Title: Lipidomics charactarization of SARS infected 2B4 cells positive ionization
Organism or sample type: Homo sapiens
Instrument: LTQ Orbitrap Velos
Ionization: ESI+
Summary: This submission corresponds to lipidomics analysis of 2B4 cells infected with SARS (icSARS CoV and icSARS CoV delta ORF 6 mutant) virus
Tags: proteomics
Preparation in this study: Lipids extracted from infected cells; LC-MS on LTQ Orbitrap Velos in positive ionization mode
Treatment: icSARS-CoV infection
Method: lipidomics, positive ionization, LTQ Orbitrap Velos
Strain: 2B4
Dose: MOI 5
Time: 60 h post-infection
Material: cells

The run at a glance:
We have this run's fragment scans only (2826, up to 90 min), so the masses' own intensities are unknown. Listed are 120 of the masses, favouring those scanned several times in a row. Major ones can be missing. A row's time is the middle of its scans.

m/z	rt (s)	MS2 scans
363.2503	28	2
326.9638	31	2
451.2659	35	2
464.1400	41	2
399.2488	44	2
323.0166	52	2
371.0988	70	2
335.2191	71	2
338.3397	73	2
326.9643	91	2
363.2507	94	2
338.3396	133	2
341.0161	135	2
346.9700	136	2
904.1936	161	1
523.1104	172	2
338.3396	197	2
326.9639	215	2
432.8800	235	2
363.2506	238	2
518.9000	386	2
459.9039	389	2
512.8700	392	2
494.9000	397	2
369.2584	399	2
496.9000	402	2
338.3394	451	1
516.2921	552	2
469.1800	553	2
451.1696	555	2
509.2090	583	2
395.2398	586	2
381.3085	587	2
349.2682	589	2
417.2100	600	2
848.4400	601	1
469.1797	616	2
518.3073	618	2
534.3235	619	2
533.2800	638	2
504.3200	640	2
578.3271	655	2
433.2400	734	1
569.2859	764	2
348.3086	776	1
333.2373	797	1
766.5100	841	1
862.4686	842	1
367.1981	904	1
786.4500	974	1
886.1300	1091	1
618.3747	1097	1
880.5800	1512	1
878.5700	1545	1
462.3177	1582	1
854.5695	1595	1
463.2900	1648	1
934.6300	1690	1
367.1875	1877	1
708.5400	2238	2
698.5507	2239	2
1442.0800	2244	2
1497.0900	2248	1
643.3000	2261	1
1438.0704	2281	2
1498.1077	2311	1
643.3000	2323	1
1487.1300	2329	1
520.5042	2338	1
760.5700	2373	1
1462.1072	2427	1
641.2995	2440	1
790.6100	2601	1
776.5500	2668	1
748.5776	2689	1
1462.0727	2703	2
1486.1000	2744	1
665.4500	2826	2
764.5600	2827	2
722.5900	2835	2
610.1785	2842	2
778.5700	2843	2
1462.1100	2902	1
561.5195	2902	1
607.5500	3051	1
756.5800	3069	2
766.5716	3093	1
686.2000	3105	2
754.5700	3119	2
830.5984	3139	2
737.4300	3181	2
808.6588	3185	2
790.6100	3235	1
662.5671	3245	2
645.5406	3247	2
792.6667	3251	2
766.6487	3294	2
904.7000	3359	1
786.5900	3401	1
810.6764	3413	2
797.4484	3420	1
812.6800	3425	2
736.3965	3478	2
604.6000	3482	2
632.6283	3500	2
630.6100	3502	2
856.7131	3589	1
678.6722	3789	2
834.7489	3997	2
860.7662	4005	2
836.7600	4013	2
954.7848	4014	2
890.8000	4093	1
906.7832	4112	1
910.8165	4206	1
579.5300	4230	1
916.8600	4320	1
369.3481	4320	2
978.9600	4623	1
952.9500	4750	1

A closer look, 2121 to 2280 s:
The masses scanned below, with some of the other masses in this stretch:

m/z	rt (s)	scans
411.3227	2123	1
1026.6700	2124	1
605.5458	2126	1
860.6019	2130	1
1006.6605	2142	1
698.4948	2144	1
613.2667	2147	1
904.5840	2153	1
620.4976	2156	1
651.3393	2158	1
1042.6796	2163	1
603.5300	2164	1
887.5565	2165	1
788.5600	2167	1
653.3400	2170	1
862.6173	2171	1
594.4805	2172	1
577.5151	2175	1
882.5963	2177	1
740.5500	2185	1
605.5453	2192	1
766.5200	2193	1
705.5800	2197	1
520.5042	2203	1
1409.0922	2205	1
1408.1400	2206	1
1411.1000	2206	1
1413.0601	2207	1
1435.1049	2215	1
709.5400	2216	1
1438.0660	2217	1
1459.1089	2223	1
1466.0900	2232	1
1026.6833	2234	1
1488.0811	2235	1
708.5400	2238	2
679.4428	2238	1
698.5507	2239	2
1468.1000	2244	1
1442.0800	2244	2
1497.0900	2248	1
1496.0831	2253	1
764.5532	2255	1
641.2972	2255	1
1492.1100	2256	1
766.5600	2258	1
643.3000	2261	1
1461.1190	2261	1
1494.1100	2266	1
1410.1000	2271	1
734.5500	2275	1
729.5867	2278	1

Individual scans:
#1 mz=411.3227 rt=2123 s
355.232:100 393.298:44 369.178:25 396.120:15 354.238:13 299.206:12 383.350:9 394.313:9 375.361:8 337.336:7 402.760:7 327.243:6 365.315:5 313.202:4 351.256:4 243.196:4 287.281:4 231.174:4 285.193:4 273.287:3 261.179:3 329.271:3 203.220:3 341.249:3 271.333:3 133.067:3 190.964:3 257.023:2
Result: Ion formula probably C28H43O2+. A better scan would help confirm this.

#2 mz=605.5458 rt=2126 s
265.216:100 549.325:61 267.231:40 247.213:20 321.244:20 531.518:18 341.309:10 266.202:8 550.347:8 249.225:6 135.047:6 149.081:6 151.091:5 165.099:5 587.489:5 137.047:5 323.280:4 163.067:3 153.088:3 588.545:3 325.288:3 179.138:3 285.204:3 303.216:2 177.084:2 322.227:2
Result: C39H73O4+; most likely C39H74O5 as [M+H-H2O]+. No structure assigned. Confidence 0.88. Class: Glycerolipids. A better scan would help confirm this.
Peak assignments:
- 149.081 C6H13O4+
- 265.216 C17H29O2+
- 267.231 C17H31O2+
- 321.244 C20H33O3+

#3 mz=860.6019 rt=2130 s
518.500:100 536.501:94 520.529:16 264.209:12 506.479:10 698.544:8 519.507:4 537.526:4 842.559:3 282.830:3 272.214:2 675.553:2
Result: C46H86NO13+; most likely C46H85NO13 as [M+H]+. No structure assigned. Confidence 0.77.
Peak assignments:
- 536.501 C34H66NO3+

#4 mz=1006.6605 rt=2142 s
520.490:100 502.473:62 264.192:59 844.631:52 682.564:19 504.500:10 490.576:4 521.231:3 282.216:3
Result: Composition C52H96NO17+; not identified further. Confidence 0.95. Class: Sphingolipids. A better scan would help confirm this.
Peak assignments:
- 682.564 C40H76NO7+

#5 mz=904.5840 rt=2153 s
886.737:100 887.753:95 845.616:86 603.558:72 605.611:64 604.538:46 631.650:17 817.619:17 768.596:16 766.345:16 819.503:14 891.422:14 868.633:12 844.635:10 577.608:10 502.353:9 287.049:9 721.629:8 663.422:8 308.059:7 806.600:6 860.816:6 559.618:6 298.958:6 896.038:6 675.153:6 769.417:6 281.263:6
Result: Ion formula probably C47H87NO13P+. This ion alone may not settle the call.

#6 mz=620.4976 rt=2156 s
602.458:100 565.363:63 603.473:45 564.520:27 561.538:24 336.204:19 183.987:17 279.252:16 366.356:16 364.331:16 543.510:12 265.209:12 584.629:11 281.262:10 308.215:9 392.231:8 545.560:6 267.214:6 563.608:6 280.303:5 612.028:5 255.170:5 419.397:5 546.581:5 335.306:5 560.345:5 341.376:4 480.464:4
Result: Probably LPC O-26:1, C34H70NO6P, as [M+H]+. A better scan would help confirm this. Confidence 0.90.
Peak assignments:
- 341.376 C23H49O+
- 603.473 C34H68O6P+ (NH3 lost)

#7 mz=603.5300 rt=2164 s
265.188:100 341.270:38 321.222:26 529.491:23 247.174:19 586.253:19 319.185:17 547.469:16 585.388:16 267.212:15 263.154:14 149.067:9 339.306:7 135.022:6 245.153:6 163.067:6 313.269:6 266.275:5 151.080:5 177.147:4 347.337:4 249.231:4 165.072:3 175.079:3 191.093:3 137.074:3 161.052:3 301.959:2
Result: Composition C39H71O4+; not identified further. A better scan would help confirm this.

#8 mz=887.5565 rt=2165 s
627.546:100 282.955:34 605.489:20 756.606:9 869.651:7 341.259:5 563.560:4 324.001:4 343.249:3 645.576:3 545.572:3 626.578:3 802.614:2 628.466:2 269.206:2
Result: C45H85NaO13P+; most likely C45H85O13P as [M+Na]+. No structure assigned. Confidence 0.88. Class: Glycerophospholipids. A better scan would help confirm this.

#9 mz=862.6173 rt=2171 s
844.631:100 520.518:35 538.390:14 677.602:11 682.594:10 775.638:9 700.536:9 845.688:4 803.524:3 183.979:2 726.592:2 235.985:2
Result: Ion formula probably C46H88NO13+. A better scan would help confirm this. Much of the strong signal is not assigned to this ion.

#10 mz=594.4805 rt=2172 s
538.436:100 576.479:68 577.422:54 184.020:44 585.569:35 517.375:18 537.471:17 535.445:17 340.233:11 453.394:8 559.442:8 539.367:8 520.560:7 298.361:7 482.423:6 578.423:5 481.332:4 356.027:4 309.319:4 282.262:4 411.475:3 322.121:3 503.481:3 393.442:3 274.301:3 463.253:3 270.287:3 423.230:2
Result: Composition C32H69NO6P+; not identified further. A better scan would help confirm this.

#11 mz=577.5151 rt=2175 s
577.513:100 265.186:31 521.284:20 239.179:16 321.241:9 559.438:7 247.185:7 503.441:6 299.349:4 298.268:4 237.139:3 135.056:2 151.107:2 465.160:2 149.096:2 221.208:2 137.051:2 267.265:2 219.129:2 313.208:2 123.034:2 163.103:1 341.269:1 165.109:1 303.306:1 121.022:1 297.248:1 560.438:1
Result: Ion formula probably C37H69O4+. A better scan would help confirm this.

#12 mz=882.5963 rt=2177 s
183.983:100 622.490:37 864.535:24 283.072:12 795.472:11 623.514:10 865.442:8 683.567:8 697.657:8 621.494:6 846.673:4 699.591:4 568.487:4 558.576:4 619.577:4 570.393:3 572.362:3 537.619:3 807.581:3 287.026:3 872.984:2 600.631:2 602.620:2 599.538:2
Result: Ion formula probably C52H85NO8P+. A better scan would help confirm this. Much of the strong signal is not assigned to this ion.

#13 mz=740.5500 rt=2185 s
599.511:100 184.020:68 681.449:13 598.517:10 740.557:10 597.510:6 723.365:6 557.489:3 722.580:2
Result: Tentatively the lipid PC O-34:4 (C42H78NO7P, [M+H]+). A better scan would help confirm this. Confidence 0.59.
Peak assignments:
- 598.517 C39H68NO3+
- 599.511 C36H72O4P+ (C6H7NO3 lost)
- 740.557 precursor

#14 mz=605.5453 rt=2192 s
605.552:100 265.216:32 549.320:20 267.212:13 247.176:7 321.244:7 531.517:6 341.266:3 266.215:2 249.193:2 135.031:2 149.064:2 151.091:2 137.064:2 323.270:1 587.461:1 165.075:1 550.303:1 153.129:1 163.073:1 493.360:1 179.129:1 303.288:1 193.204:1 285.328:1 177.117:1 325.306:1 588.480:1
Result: C39H73O4+; most likely C39H74O5 as [M+H-H2O]+. No structure assigned. Confidence 0.88. Class: Glycerolipids. A better scan would help confirm this.
Peak assignments:
- 265.216 C17H29O2+
- 267.212 C20H27+
- 321.244 C20H33O3+
- 323.270 C24H35+
- 341.266 C20H37O4+
- 531.517 C36H67O2+ (C3H6O2 lost)
- 605.552 precursor

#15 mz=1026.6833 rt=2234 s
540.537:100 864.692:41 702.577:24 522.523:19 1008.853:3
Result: C52H100NO18+; most likely C52H99NO18 as [M+H]+. No structure assigned. Much of the strong signal is not assigned to this ion.

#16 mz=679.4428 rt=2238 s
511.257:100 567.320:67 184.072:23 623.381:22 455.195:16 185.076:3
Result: C42H64O5P+; most likely C42H63O5P as [M+H]+. No structure assigned. Confidence 0.81. Class: Organic phosphoric acids and derivatives.
Peak assignments:
- 455.195 C26H32O5P+
- 511.257 C30H40O5P+ (C12H24 lost)
- 567.320 C34H48O5P+ (C8H16 lost)
- 623.381 C38H56O5P+ (C4H8 lost)

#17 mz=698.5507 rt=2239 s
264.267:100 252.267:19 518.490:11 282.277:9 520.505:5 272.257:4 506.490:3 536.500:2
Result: [M+H]+ of HexCer 18:1;O2/16:1, C40H75NO8 (rule-based lipid annotation). Double-bond positions are not determined.
Peak assignments:
- 252.267 C17H34N+
- 264.267 C18H34N+
- 282.277 C18H36NO+
- 518.490 C34H64NO2+ (C6H12O6 lost)
- 520.505 C34H66NO2+ (C6H10O6 lost)

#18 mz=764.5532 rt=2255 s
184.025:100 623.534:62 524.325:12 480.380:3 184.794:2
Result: Ion formula probably C44H79NO7P+.

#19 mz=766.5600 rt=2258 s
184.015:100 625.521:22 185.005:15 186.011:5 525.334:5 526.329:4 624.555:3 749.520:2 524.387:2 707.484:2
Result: Tentatively the lipid PC 36:3 (C44H82NO8P, [M+H-H2O]+). Confidence 0.62.
Peak assignments:
- 184.015 C7H7NO3P+
- 525.334 C29H50O6P+

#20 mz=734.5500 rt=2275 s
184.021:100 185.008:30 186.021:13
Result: Ion formula probably C41H78NNaO6P+. This ion alone may not settle the call.

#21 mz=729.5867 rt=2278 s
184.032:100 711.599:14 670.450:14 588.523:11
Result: Ion formula probably C41H82N2O6P+. A better scan would help confirm this.

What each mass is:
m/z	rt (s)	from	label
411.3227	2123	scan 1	tentatively C28H43O2+
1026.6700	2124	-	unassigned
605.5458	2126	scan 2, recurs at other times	probably C39H74O5 [M+H-H2O]+ (perhaps background, or a peak's tail)
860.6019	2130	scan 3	probably C46H85NO13 [M+H]+
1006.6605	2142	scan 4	probably C52H96NO17+
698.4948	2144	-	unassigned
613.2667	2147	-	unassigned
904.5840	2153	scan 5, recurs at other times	tentatively C47H87NO13P+ (perhaps background, or a peak's tail)
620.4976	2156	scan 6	likely LPC O-26:1, C34H70NO6P [M+H]+
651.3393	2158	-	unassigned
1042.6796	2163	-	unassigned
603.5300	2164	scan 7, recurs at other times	probably C39H71O4+ (perhaps background, or a peak's tail)
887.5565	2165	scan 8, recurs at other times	probably C45H85O13P [M+Na]+ (perhaps background, or a peak's tail)
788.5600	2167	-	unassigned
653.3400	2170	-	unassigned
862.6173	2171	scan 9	tentatively C46H88NO13+ (the spectrum may be mixed)
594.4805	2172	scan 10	probably C32H69NO6P+
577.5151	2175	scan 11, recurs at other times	tentatively C37H69O4+ (perhaps background, or a peak's tail)
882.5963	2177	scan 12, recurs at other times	tentatively C52H85NO8P+ (the spectrum may be mixed) (perhaps background, or a peak's tail)
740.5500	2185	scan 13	tentatively PC O-34:4, C42H78NO7P [M+H]+
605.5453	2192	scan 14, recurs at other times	probably C39H74O5 [M+H-H2O]+ (perhaps background, or a peak's tail)
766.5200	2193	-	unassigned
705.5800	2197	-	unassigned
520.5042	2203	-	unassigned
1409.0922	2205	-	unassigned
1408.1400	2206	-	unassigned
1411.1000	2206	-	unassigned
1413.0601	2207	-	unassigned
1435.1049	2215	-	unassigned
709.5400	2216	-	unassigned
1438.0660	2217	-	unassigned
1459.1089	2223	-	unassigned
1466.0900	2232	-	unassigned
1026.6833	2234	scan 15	probably C52H99NO18 [M+H]+ (the spectrum may be mixed)
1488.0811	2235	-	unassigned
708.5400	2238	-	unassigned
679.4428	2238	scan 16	probably C42H63O5P [M+H]+
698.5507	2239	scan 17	HexCer 18:1;O2/16:1, C40H75NO8 [M+H]+
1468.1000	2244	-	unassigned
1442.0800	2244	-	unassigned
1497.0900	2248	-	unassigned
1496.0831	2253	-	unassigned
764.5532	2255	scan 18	tentatively C44H79NO7P+
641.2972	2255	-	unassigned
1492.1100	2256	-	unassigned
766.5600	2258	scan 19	tentatively PC 36:3, C44H82NO8P [M+H-H2O]+
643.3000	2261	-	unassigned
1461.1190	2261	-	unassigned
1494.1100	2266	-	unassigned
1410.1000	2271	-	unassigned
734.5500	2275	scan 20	tentatively C41H78NNaO6P+
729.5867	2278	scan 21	tentatively C41H82N2O6P+